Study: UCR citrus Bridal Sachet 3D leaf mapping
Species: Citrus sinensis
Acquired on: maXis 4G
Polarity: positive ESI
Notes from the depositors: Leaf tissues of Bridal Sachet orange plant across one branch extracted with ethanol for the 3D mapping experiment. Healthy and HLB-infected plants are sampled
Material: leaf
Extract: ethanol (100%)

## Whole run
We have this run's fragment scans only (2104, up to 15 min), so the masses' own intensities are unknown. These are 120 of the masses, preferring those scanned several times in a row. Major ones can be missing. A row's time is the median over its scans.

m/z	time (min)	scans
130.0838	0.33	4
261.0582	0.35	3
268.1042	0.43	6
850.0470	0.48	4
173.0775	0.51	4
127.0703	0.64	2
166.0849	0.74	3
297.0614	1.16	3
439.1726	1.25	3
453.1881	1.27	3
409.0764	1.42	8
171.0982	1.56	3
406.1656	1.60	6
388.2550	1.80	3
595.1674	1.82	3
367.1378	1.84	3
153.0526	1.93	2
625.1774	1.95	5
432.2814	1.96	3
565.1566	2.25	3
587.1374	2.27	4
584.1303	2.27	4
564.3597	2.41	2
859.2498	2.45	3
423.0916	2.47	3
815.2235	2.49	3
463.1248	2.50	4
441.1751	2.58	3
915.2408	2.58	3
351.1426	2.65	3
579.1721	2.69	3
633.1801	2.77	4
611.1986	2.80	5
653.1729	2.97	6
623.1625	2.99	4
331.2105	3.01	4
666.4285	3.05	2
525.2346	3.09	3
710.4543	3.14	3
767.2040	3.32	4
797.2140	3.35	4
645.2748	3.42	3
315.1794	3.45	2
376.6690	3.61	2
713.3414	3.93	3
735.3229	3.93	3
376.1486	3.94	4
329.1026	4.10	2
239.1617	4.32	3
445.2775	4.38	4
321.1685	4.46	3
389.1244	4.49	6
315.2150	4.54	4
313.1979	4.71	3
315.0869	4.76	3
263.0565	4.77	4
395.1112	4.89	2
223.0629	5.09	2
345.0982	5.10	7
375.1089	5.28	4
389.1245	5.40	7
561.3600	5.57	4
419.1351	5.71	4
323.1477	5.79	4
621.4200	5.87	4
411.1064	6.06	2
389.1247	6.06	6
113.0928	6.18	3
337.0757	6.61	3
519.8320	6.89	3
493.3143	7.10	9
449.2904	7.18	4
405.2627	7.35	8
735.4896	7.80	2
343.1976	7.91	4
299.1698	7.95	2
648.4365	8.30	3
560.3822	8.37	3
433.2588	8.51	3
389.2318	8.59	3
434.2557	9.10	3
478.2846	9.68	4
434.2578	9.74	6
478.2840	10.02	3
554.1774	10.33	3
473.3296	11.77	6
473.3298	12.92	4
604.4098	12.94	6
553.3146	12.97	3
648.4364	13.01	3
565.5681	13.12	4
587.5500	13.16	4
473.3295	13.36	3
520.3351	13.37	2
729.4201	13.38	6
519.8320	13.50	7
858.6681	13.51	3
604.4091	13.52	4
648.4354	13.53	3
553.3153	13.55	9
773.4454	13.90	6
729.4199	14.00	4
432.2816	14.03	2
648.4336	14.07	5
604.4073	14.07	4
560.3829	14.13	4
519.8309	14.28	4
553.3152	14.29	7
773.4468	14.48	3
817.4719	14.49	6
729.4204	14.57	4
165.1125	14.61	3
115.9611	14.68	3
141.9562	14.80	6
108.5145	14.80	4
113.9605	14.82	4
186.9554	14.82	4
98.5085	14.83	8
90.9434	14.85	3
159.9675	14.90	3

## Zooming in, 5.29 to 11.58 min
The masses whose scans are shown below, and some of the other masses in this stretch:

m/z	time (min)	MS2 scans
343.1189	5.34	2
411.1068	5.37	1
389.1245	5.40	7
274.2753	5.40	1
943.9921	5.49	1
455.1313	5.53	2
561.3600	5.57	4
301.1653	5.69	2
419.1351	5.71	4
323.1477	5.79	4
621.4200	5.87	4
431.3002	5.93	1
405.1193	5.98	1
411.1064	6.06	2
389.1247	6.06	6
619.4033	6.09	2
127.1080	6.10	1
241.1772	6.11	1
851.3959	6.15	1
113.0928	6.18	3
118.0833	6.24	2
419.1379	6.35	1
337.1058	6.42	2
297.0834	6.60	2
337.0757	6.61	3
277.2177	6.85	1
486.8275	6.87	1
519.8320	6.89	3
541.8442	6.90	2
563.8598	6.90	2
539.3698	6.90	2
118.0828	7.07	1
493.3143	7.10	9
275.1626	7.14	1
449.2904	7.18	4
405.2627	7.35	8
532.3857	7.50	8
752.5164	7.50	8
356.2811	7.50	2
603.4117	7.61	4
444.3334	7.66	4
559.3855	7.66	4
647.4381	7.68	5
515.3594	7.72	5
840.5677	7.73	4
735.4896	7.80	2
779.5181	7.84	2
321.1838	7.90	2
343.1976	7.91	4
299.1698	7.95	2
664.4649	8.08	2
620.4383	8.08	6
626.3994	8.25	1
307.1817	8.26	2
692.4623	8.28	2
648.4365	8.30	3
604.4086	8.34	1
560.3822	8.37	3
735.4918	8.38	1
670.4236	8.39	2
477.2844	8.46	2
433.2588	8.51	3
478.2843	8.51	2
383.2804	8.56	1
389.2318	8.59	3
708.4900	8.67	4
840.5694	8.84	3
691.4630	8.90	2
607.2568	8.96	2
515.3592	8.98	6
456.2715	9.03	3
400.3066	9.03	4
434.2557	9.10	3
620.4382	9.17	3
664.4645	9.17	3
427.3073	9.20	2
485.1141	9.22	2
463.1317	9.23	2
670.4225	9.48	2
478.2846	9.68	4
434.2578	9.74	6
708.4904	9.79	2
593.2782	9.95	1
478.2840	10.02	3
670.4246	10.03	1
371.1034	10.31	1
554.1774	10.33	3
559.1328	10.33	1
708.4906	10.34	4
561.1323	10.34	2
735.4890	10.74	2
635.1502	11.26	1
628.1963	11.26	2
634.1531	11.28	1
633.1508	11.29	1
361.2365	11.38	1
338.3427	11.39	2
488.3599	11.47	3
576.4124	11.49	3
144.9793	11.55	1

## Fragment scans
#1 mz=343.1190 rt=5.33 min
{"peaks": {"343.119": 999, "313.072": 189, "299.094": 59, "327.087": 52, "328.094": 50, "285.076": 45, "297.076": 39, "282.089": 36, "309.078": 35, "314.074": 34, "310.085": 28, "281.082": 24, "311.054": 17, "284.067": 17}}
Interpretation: [M+H]+ of Scutellarein tetramethyl ether (C19H18O6); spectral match. COc1ccc(-c2cc(=O)c3c(OC)c(OC)c(OC)cc3o2)cc1.
Peaks:
281.082 = C17H13O4+ loss of C2H6O2
285.076 = C16H13O5+ loss of C3H6O
297.076 = C17H13O5+ loss of C2H6O
309.078 = C18H13O5+
313.072 = C17H13O6+ loss of C2H6
327.087 = C18H15O6+ loss of CH4
343.119 = C19H19O6+ precursor

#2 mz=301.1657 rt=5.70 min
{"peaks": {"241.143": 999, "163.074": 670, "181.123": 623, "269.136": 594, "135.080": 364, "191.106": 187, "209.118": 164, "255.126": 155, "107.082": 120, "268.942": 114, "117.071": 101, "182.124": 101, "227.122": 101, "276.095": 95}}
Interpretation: Ion C15H25O6+, likely [M+H]+ of C15H24O6; structure open.
Peaks:
117.071 = C9H9+
135.080 = C9H11O+
163.074 = C10H11O2+
181.123 = C11H17O2+
191.106 = C12H15O2+
209.118 = C12H17O3+ loss of C3H8O3
241.143 = C13H21O4+ loss of C2H4O2
269.136 = C14H21O5+ loss of CH4O

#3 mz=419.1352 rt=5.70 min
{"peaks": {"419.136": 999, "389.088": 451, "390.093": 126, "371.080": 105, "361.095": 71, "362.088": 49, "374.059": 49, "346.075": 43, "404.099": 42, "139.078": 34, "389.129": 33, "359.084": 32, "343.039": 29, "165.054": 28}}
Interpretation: Ion C21H23O9+, likely [M+H]+ of C21H22O9; structure open.
Peaks:
165.054 = C9H9O3+
389.088 = C19H17O9+ loss of C2H6
419.136 = C21H23O9+ precursor
Ranked candidates for C21H22O9 [M+H]+:
Natsudaidain, COc1ccc(-c2oc3c(OC)c(OC)c(OC)c(OC)c3c(=O)c2O)cc1OC, p=0.20
COc1ccc(-c2oc3c(OC)c(OC)c(OC)c(O)c3c(=O)c2OC)cc1OC, p=0.06
other, p=0.74

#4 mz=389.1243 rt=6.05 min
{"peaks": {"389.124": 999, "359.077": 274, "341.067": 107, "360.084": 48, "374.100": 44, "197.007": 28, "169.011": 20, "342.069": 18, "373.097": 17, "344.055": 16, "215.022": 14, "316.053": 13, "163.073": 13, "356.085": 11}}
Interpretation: Putatively 5-Demethylnobiletin (C20H20O8, [M+H]+): COc1ccc(-c2cc(=O)c3c(O)c(OC)c(OC)c(OC)c3o2)cc1OC.
Peaks:
169.011 = C7H5O5+
197.007 = C8H5O6+
341.067 = C18H13O7+
359.077 = C18H15O8+ loss of C2H6
389.124 = C20H21O8+ precursor

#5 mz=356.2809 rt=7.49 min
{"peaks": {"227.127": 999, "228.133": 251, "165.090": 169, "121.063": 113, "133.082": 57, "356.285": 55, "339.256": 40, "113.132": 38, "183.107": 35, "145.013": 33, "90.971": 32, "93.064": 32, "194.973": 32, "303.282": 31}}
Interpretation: Ion C20H38NO4+, likely [M+NH4]+ of C20H34O4; structure open. Likely class: Benzene and substituted derivatives.
Peaks:
121.063 = C8H9O+
165.090 = C10H13O2+
227.127 = C12H19O4+
Ranked candidates for C20H34O4 [M+NH4]+:
CC(C)(C)CC(C)(C)c1ccc(OCCOCCOCCO)cc1, p=0.55
other, p=0.45

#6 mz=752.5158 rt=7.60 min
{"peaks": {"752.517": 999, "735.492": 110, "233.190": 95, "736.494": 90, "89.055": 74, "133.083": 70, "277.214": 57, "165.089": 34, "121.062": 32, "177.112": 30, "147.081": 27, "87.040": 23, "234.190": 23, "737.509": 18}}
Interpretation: [M+NH4]+ of C38H70O13; a weak lead is CC(C)(C)CC(C)(C)c1ccc(OCCOCCOCCOCCOCCOCCOCCOCCOCCOCCOCCOCCO)cc1 or something close to it.
Peaks:
147.081 = C10H11O+
177.112 = C8H17O4+
233.190 = C16H25O+
277.214 = C18H29O2+
735.492 = C38H71O13+ loss of NH3
752.517 = C38H74NO13+ precursor
Ranked candidates for C38H70O13 [M+NH4]+:
CC(C)(C)CC(C)(C)c1ccc(OCCOCCOCCOCCOCCOCCOCCOCCOCCOCCOCCOCCO)cc1, p=0.28
CCCCCCCCc1ccc(OCCOCCOCCOCCOCCOCCOCCOCCOCCOCCOCCOCCO)cc1, p=0.12
other, p=0.60

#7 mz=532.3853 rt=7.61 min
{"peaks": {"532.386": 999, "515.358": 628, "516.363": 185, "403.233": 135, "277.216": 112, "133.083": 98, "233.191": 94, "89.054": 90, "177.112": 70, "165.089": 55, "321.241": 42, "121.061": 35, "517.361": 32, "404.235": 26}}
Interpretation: Likely CC(C)(C)CC(C)(C)c1ccc(OCCOCCOCCOCCOCCOCCOCCO)cc1 (C28H50O8, [M+NH4]+).
Peaks:
165.089 = C10H13O2+
233.191 = C16H25O+ (*CCOc1ccc(C(C)(C)CC(C)(C)C)cc1)
277.216 = C18H29O2+ (*CCOCCOc1ccc(C(C)(C)CC(C)(C)C)cc1)
403.233 = C20H35O8+ (*c1ccc(OCCOCCOCCOCCOCCOCCOCCO)cc1)
515.358 = C28H51O8+ loss of NH3
532.386 = C28H54NO8+ precursor
Ranked candidates for C28H50O8 [M+NH4]+:
CC(C)(C)CC(C)(C)c1ccc(OCCOCCOCCOCCOCCOCCOCCO)cc1, p=0.76
CCCCCC(C)(C)c1ccc(OCCOCCOCCOCCOCCOCCOCCO)cc1, p=0.04
other, p=0.20

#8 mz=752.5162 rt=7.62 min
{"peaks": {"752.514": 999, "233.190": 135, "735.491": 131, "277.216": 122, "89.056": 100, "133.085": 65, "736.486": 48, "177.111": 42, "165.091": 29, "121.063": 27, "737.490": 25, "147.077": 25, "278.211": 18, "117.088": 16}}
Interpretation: Ion formula C38H74NO13+; adduct and structure open.
Peaks:
133.085 = C6H13O3+
165.091 = C10H13O2+
177.111 = C8H17O4+
233.190 = C16H25O+
277.216 = C18H29O2+
278.211 = C17H28NO2+
735.491 = C38H71O13+ loss of NH3
736.486 = C37H70NO13+ loss of CH4
752.514 = C38H74NO13+ precursor

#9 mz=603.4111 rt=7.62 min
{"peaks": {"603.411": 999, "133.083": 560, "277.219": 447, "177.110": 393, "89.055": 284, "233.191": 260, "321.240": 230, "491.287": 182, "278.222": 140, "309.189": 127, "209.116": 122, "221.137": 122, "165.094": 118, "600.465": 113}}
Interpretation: Ion formula C32H59O10+; adduct and structure open. A better scan would help confirm this.

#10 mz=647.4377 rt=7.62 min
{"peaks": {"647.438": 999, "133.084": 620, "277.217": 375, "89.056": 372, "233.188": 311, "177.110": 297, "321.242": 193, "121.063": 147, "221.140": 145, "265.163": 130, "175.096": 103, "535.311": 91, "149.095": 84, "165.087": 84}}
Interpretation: Ion formula C34H63O11+; adduct and structure open.

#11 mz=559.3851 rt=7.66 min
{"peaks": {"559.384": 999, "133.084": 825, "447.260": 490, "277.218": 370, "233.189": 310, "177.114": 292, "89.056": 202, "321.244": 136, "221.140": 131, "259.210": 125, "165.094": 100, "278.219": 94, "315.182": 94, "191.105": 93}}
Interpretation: [M+H]+ of C30H54O9; a weak lead is Anapoe-X-114, CC(C)(C)CC(C)(C)c1ccc(OCCOCCOCCOCCOCCOCCOCCOCCO)cc1 or something close to it. Likely class: Benzene and substituted derivatives.
Peaks:
133.084 = C6H13O3+
191.105 = C12H15O2+
233.189 = C16H25O+
277.218 = C18H29O2+
315.182 = C16H27O6+
321.244 = C20H33O3+
447.260 = C22H39O9+
559.384 = C30H55O9+ precursor
Ranked candidates for C30H54O9 [M+H]+:
Anapoe-X-114, CC(C)(C)CC(C)(C)c1ccc(OCCOCCOCCOCCOCCOCCOCCOCCO)cc1, p=0.41
other, p=0.59

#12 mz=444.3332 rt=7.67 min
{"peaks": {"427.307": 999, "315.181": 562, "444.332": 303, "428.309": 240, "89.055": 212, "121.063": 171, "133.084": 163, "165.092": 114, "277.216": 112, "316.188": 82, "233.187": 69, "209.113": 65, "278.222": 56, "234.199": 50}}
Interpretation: Likely CC(C)(C)CC(C)(C)c1ccc(OCCOCCOCCOCCOCCO)cc1 (C24H42O6, [M+NH4]+).
Peaks:
121.063 = C8H9O+
165.092 = C10H13O2+
233.187 = C16H25O+ (*CCOc1ccc(C(C)(C)CC(C)(C)C)cc1)
315.181 = C16H27O6+ (*c1ccc(OCCOCCOCCOCCOCCO)cc1)
427.307 = C24H43O6+ loss of NH3
444.332 = C24H46NO6+ precursor
Ranked candidates for C24H42O6 [M+NH4]+:
CC(C)(C)CC(C)(C)c1ccc(OCCOCCOCCOCCOCCO)cc1, p=0.73
CCCCCC(C)(C)c1ccc(OCCOCCOCCOCCOCCO)cc1, p=0.05
other, p=0.22

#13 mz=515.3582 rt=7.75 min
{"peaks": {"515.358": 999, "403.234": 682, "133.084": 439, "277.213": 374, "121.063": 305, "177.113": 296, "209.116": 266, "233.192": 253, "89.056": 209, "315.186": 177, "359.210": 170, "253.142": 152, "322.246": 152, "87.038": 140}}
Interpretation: Ion formula probably C28H51O8+. A better scan would help confirm this.

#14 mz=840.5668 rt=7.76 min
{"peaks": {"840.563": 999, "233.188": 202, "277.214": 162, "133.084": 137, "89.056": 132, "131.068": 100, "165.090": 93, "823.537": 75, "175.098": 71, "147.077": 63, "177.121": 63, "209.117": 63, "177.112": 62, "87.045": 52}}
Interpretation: Ion formula C42H82NO15+; adduct and structure open. A better scan would help confirm this.
Peaks:
133.084 = C6H13O3+
165.090 = C10H13O2+
177.112 = C8H17O4+
209.117 = C12H17O3+
233.188 = C16H25O+
277.214 = C18H29O2+
823.537 = C42H79O15+ loss of NH3
840.563 = C42H82NO15+ precursor

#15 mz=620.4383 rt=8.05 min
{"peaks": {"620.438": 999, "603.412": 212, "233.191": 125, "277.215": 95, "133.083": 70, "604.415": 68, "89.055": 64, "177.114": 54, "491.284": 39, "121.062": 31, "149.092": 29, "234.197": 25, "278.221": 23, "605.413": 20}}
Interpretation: Ion formula C32H62NO10+; adduct and structure open.
Peaks:
233.191 = C16H25O+
277.215 = C18H29O2+
491.284 = C24H43O10+
603.412 = C32H59O10+ loss of NH3
620.438 = C32H62NO10+ precursor

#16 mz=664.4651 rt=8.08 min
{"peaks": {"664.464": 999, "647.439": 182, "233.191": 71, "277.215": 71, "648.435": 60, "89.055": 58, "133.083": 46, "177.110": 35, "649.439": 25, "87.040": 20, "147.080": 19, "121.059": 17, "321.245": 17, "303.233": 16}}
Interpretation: Ion formula C34H66NO11+; adduct and structure open. Likely class: Benzene and substituted derivatives.
Peaks:
147.080 = C10H11O+
177.110 = C8H17O4+
233.191 = C16H25O+
277.215 = C18H29O2+
303.233 = C20H31O2+
647.439 = C34H63O11+ loss of NH3
648.435 = C33H62NO11+ loss of CH4
664.464 = C34H66NO11+ precursor

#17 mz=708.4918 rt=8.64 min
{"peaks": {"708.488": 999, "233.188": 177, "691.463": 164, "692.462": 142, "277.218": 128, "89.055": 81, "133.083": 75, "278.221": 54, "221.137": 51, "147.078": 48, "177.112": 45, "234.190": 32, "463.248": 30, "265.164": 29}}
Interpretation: Ion formula C36H70NO12+; adduct and structure open.
Peaks:
177.112 = C8H17O4+
221.137 = C10H21O5+
233.188 = C16H25O+
265.164 = C12H25O6+
277.218 = C18H29O2+
463.248 = C22H39O10+
691.463 = C36H67O12+ loss of NH3
692.462 = C35H66NO12+ loss of CH4
708.488 = C36H70NO12+ precursor

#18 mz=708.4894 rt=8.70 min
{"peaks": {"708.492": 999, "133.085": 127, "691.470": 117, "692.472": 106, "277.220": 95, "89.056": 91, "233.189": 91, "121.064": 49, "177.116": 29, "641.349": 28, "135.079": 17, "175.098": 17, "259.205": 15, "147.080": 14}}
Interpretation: Ion formula C36H70NO12+; adduct and structure open.
Peaks:
121.064 = C8H9O+
133.085 = C6H13O3+
135.079 = C9H11O+
147.080 = C10H11O+
175.098 = C8H15O4+
233.189 = C16H25O+
259.205 = C18H27O+
708.492 = C36H70NO12+ precursor

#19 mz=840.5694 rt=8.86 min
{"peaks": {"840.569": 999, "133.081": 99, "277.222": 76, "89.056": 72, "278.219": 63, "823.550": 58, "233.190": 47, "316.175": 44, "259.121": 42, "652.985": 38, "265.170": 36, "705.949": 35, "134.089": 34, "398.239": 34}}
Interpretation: Ion formula probably C42H82NO15+. The call may need more than this one scan.

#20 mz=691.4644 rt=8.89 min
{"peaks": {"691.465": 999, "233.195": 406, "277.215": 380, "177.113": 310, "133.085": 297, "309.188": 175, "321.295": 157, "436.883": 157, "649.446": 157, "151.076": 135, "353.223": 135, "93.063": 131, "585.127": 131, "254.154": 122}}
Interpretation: Ion formula probably C36H67O12+.
Peaks:
133.085 = C6H13O3+
151.076 = C9H11O2+
177.113 = C8H17O4+
277.215 = C18H29O2+
309.188 = C14H29O7+
353.223 = C27H29+
649.446 = C34H65O11+ loss of C2H2O
691.465 = C36H67O12+ precursor
Ranked candidates for C36H66O12 [M+H]+:
CCCCCCCCc1ccc(OCCOCCOCCOCCOCCOCCOCCOCCOCCOCCOCCO)cc1, p=0.31
Octoxynol-11, CC(C)(C)CC(C)(C)c1ccc(OCCOCCOCCOCCOCCOCCOCCOCCOCCOCCOCCO)cc1, p=0.16
other, p=0.53

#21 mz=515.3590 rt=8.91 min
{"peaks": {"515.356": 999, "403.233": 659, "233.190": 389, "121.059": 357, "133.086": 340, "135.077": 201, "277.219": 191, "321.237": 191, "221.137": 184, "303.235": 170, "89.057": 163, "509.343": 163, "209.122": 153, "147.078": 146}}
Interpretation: Ion formula probably C28H51O8+. A better scan would help confirm this.

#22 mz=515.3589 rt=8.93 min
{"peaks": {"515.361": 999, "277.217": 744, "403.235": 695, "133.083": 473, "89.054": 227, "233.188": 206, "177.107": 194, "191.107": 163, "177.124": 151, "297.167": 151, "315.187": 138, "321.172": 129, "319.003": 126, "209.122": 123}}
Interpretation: Ion formula probably C28H51O8+.

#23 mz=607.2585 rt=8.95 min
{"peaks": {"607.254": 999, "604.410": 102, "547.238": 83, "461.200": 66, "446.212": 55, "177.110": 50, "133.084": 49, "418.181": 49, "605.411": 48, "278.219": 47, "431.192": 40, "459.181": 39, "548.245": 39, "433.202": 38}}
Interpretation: Ion formula probably C35H35N4O6+. A better scan would help confirm this.
Peaks:
418.181 = C29H24NO2+
446.212 = C31H28NO2+
461.200 = C34H25N2+
607.254 = C35H35N4O6+ precursor

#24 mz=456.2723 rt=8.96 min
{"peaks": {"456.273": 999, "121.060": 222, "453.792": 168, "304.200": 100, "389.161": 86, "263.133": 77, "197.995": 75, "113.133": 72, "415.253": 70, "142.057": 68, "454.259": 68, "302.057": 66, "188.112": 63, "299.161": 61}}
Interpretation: Fragments with one fitting formula: 113.133 C8H17+. No formula scored well. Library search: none.

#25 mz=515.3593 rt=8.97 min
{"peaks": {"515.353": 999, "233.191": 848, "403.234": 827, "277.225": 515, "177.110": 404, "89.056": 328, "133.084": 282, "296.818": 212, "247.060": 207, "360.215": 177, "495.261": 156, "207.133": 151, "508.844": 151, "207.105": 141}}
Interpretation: Ion formula probably C28H51O8+. A better scan would help confirm this.

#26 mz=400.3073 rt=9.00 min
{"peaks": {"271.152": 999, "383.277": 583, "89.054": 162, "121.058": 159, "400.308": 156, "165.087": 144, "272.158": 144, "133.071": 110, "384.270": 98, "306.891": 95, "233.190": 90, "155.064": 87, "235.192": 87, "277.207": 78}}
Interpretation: Tentatively Triton X-45(n=4), CC(C)(C)CC(C)(C)c1ccc(OCCOCCOCCOCCO)cc1 (C22H38O5, [M+NH4]+). A better scan would help confirm this.
Peaks:
271.152 = C14H23O5+
383.277 = C22H39O5+ loss of NH3
384.270 = C21H38NO5+ loss of CH4
400.308 = C22H42NO5+ precursor
Ranked candidates for C22H38O5 [M+NH4]+:
Triton X-45(n=4), CC(C)(C)CC(C)(C)c1ccc(OCCOCCOCCOCCO)cc1, p=0.52
other, p=0.48

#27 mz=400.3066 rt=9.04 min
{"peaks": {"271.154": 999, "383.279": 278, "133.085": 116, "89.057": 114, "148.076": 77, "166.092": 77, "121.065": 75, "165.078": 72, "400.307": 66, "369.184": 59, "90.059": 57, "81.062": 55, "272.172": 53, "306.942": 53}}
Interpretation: Ion formula C22H42NO5+; adduct and structure open. A better scan would help confirm this.
Peaks:
121.065 = C8H9O+
148.076 = C9H10NO+
271.154 = C14H23O5+
383.279 = C22H39O5+ loss of NH3
400.307 = C22H42NO5+ precursor

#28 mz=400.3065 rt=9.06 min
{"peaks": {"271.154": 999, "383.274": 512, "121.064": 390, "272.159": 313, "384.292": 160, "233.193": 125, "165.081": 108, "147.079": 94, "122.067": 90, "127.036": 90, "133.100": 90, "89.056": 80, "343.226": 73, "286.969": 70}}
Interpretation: Ion formula C22H42NO5+; adduct and structure open. A better scan would help confirm this.
Peaks:
121.064 = C8H9O+
133.100 = C10H13+
147.079 = C10H11O+
271.154 = C14H23O5+

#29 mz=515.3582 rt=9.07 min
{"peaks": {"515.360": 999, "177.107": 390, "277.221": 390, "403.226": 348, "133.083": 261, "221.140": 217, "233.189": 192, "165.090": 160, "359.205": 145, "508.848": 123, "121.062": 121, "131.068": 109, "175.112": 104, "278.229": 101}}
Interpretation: Ion formula probably C28H51O8+. A better scan would help confirm this.

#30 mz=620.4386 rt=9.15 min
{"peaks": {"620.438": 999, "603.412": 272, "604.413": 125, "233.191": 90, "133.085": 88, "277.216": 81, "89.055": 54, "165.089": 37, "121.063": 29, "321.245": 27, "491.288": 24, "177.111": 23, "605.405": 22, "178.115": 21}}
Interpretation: Tentatively Igepal CA, CC(C)(C)CC(C)(C)c1ccc(OCCOCCOCCOCCOCCOCCOCCOCCOCCO)cc1 (C32H58O10, [M+NH4]+).
Peaks:
133.085 = C6H13O3+
165.089 = C10H13O2+
177.111 = C8H17O4+
233.191 = C16H25O+
277.216 = C18H29O2+
491.288 = C24H43O10+
603.412 = C32H59O10+ loss of NH3
620.438 = C32H62NO10+ precursor
Ranked candidates for C32H58O10 [M+NH4]+:
Igepal CA, CC(C)(C)CC(C)(C)c1ccc(OCCOCCOCCOCCOCCOCCOCCOCCOCCO)cc1, p=0.58
CCCCCCCCc1ccc(OCCOCCOCCOCCOCCOCCOCCOCCOCCO)cc1, p=0.13
other, p=0.29

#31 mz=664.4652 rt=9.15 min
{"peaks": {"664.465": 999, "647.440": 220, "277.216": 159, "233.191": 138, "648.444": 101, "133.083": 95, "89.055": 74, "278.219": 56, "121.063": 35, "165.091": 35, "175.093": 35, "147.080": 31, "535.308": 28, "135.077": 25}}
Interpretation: Tentatively Oxtoxynol-10, CC(C)(C)CC(C)(C)c1ccc(OCCOCCOCCOCCOCCOCCOCCOCCOCCOCCO)cc1 (C34H62O11, [M+NH4]+).
Peaks:
147.080 = C10H11O+
165.091 = C10H13O2+
233.191 = C16H25O+
277.216 = C18H29O2+
535.308 = C26H47O11+
647.440 = C34H63O11+ loss of NH3
664.465 = C34H66NO11+ precursor
Ranked candidates for C34H62O11 [M+NH4]+:
Oxtoxynol-10, CC(C)(C)CC(C)(C)c1ccc(OCCOCCOCCOCCOCCOCCOCCOCCOCCOCCO)cc1, p=0.57
CCCCCCCCc1ccc(OCCOCCOCCOCCOCCOCCOCCOCCOCCOCCO)cc1, p=0.10
CCCCCC(C)(C)c1ccc(OCCOCCOCCOCCOCCOCCOCCOCCOCCOCCO)cc1, p=0.04
other, p=0.29

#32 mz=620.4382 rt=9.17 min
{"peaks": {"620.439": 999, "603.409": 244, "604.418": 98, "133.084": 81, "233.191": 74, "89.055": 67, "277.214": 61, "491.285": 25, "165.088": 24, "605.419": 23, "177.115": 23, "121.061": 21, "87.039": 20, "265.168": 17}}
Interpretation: Tentatively Igepal CA, CC(C)(C)CC(C)(C)c1ccc(OCCOCCOCCOCCOCCOCCOCCOCCOCCO)cc1 (C32H58O10, [M+NH4]+).
Peaks:
133.084 = C6H13O3+
233.191 = C16H25O+
277.214 = C18H29O2+
491.285 = C24H43O10+
603.409 = C32H59O10+ loss of NH3
620.439 = C32H62NO10+ precursor
Ranked candidates for C32H58O10 [M+NH4]+:
Igepal CA, CC(C)(C)CC(C)(C)c1ccc(OCCOCCOCCOCCOCCOCCOCCOCCOCCO)cc1, p=0.57
CCCCCCCCc1ccc(OCCOCCOCCOCCOCCOCCOCCOCCOCCO)cc1, p=0.13
other, p=0.30

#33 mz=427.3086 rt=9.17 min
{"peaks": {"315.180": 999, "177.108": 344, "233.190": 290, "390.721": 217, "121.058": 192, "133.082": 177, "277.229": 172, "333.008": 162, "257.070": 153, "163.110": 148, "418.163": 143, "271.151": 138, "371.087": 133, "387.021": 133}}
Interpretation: Ion formula probably C24H43O6+. This ion alone may not settle the call. Much of the strong signal is not assigned to this ion.

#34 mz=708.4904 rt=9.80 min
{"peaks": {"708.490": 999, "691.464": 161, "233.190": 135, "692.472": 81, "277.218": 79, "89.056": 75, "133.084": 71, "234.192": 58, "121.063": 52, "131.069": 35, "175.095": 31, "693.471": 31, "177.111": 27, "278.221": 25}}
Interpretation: Ion C36H70NO12+, likely [M+NH4]+ of C36H66O12; structure open.
Peaks:
121.063 = C8H9O+
131.069 = C6H11O3+
133.084 = C6H13O3+
175.095 = C8H15O4+
177.111 = C8H17O4+
233.190 = C16H25O+
277.218 = C18H29O2+
691.464 = C36H67O12+ loss of NH3
708.490 = C36H70NO12+ precursor
Ranked candidates for C36H66O12 [M+NH4]+:
Octoxynol-11, CC(C)(C)CC(C)(C)c1ccc(OCCOCCOCCOCCOCCOCCOCCOCCOCCOCCOCCO)cc1, p=0.51
CCCCCCCCc1ccc(OCCOCCOCCOCCOCCOCCOCCOCCOCCOCCOCCO)cc1, p=0.11
other, p=0.38

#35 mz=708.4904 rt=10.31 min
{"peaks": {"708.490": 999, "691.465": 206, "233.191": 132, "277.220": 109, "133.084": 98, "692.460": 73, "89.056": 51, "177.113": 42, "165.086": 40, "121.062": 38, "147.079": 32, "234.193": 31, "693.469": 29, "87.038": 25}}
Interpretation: Ion formula C36H70NO12+; adduct and structure open.
Peaks:
147.079 = C10H11O+
177.113 = C8H17O4+
233.191 = C16H25O+
691.465 = C36H67O12+ loss of NH3
692.460 = C35H66NO12+ loss of CH4
708.490 = C36H70NO12+ precursor

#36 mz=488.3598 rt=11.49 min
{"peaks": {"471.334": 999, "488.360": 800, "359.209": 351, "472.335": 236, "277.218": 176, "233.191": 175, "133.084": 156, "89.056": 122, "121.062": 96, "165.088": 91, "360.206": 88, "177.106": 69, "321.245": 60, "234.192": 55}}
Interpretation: Likely CC(C)(C)CC(C)(C)c1ccc(OCCOCCOCCOCCOCCOCCO)cc1 (C26H46O7, [M+NH4]+).
Peaks:
233.191 = C16H25O+ (*CCOc1ccc(C(C)(C)CC(C)(C)C)cc1)
471.334 = C26H47O7+ loss of NH3
488.360 = C26H50NO7+ precursor
Ranked candidates for C26H46O7 [M+NH4]+:
CC(C)(C)CC(C)(C)c1ccc(OCCOCCOCCOCCOCCOCCO)cc1, p=0.76
other, p=0.24

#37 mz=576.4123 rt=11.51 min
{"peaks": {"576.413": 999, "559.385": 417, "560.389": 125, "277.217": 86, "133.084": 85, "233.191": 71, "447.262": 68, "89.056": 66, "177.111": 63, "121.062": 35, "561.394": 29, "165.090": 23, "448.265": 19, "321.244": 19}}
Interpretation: Likely Anapoe-X-114, CC(C)(C)CC(C)(C)c1ccc(OCCOCCOCCOCCOCCOCCOCCOCCO)cc1 (C30H54O9, [M+NH4]+). Likely class: Benzene and substituted derivatives.
Peaks:
165.090 = C10H13O2+
177.111 = C8H17O4+ (*CCOCCOCCOCCO)
233.191 = C16H25O+ (*CCOc1ccc(C(C)(C)CC(C)(C)C)cc1)
277.217 = C18H29O2+ (*CCOCCOc1ccc(C(C)(C)CC(C)(C)C)cc1)
559.385 = C30H55O9+ loss of NH3
576.413 = C30H58NO9+ precursor
Ranked candidates for C30H54O9 [M+NH4]+:
Anapoe-X-114, CC(C)(C)CC(C)(C)c1ccc(OCCOCCOCCOCCOCCOCCOCCOCCO)cc1, p=0.75
CCCCCCCCc1ccc(OCCOCCOCCOCCOCCOCCOCCOCCO)cc1, p=0.04
other, p=0.21

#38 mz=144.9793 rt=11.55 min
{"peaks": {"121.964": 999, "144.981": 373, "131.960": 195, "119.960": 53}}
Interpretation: Reads as inorganic or metal-containing ion.

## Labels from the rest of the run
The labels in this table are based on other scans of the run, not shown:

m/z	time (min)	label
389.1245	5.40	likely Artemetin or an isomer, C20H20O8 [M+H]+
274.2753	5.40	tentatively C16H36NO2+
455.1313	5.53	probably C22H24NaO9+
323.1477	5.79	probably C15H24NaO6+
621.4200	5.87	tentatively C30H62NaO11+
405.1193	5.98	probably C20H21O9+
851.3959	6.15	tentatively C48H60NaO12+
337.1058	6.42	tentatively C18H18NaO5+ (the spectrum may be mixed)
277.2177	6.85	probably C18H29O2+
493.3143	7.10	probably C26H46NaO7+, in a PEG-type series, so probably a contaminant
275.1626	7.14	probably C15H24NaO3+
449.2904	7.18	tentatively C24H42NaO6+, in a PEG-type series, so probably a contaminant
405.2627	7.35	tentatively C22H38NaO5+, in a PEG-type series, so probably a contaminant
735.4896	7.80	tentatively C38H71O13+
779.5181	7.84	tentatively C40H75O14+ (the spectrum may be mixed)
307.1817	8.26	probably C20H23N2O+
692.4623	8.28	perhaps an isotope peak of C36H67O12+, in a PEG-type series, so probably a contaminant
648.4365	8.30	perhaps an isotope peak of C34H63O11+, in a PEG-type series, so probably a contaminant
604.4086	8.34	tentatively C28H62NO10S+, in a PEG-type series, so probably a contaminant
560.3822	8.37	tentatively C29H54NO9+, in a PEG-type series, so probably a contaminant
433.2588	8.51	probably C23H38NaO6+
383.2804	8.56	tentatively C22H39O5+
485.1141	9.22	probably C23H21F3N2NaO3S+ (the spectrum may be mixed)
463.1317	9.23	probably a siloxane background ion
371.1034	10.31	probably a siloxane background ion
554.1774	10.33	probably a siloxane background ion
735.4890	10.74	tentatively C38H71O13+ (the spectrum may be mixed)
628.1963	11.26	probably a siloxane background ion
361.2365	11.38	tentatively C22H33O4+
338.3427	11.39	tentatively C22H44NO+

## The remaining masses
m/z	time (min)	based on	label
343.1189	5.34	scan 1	putatively Scutellarein tetramethyl ether, C19H18O6 [M+H]+
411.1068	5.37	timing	probably [M+Na]+ of the molecule that gives 389.1245 (likely Artemetin or an isomer)
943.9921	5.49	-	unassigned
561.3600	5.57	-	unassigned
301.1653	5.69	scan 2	probably C15H24O6 [M+H]+
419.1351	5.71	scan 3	probably C21H22O9 [M+H]+
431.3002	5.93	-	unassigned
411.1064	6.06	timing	probably [M+Na]+ of the molecule that gives 389.1247 (putatively 5-Demethylnobiletin)
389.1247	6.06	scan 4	putatively 5-Demethylnobiletin, C20H20O8 [M+H]+
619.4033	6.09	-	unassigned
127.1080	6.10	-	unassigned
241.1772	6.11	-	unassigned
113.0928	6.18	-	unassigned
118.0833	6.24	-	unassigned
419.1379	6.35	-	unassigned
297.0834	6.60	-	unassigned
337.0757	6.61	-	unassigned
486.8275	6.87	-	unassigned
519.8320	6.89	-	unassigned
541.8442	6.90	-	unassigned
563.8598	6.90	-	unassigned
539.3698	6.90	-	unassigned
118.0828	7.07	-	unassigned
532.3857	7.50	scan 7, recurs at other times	likely CC(C)(C)CC(C)(C)c1ccc(OCCOCCOCCOCCOCCOCCOCCO)cc1, C28H50O8 [M+NH4]+, usually a lab contaminant (perhaps background, or a peak's tail)
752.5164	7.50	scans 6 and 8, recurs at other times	tentatively CC(C)(C)CC(C)(C)c1ccc(OCCOCCOCCOCCOCCOCCOCCOCCOCCOCCOCCOCCO)cc1 or an isomer, C38H70O13 [M+NH4]+, usually a lab contaminant (perhaps background, or a peak's tail)
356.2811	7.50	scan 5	probably C20H34O4 [M+NH4]+
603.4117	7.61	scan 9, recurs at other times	probably C32H59O10+ (perhaps background, or a peak's tail)
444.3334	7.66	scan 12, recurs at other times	likely CC(C)(C)CC(C)(C)c1ccc(OCCOCCOCCOCCOCCO)cc1, C24H42O6 [M+NH4]+, usually a lab contaminant (perhaps background, or a peak's tail)
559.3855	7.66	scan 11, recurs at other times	tentatively Anapoe-X-114 or an isomer, C30H54O9 [M+H]+, usually a lab contaminant (perhaps background, or a peak's tail)
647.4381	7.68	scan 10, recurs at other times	probably C34H63O11+ (perhaps background, or a peak's tail)
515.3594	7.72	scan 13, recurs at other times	tentatively C28H51O8+ (perhaps background, or a peak's tail)
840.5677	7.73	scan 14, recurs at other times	probably C42H82NO15+ (perhaps background, or a peak's tail)
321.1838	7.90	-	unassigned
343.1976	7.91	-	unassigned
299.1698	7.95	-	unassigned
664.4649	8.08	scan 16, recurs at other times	C34H66NO11+ (perhaps background, or a peak's tail)
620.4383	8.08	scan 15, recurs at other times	C32H62NO10+ (perhaps background, or a peak's tail)
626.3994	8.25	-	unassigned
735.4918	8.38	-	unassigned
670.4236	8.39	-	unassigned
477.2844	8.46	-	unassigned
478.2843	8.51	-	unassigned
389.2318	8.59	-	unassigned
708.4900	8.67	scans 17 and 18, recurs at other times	C36H70NO12+ (perhaps background, or a peak's tail)
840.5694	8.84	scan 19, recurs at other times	tentatively C42H82NO15+ (perhaps background, or a peak's tail)
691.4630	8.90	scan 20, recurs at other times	tentatively C36H67O12+ (perhaps background, or a peak's tail)
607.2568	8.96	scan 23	tentatively C35H35N4O6+
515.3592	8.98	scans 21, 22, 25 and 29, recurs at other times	tentatively C28H51O8+ (perhaps background, or a peak's tail)
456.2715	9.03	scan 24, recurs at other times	unassigned (perhaps background, or a peak's tail)
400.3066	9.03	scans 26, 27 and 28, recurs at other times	tentatively Triton X-45(n=4), C22H38O5 [M+NH4]+, usually a lab contaminant (perhaps background, or a peak's tail)
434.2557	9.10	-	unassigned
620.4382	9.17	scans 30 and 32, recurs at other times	tentatively Igepal CA, C32H58O10 [M+NH4]+, usually a lab contaminant (perhaps background, or a peak's tail)
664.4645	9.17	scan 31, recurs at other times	tentatively Oxtoxynol-10, C34H62O11 [M+NH4]+, usually a lab contaminant (perhaps background, or a peak's tail)
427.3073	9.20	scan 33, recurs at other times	tentatively C24H43O6+ (the spectrum may be mixed) (perhaps background, or a peak's tail)
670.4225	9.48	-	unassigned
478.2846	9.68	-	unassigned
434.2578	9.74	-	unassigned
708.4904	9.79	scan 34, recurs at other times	probably C36H66O12 [M+NH4]+ (perhaps background, or a peak's tail)
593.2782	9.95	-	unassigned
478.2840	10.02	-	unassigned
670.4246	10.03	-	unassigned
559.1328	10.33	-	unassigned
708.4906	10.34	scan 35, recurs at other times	C36H70NO12+ (perhaps background, or a peak's tail)
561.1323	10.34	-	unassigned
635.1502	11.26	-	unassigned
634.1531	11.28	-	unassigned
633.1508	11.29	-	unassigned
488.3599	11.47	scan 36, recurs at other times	likely CC(C)(C)CC(C)(C)c1ccc(OCCOCCOCCOCCOCCOCCO)cc1, C26H46O7 [M+NH4]+, usually a lab contaminant (perhaps background, or a peak's tail)
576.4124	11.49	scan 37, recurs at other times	likely Anapoe-X-114, C30H54O9 [M+NH4]+, usually a lab contaminant (perhaps background, or a peak's tail)
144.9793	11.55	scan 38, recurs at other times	probably an inorganic or metal-containing ion (perhaps background, or a peak's tail)

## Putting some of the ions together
- At 5.40 min, 2 masses probably come from one molecule, likely Artemetin or an isomer (C20H20O8): 389.1245 [M+H]+ and 411.1068 [M+Na]+.
- At 6.06 min, 2 masses probably come from one molecule, putatively 5-Demethylnobiletin (C20H20O8): 389.1247 [M+H]+ and 411.1064 [M+Na]+.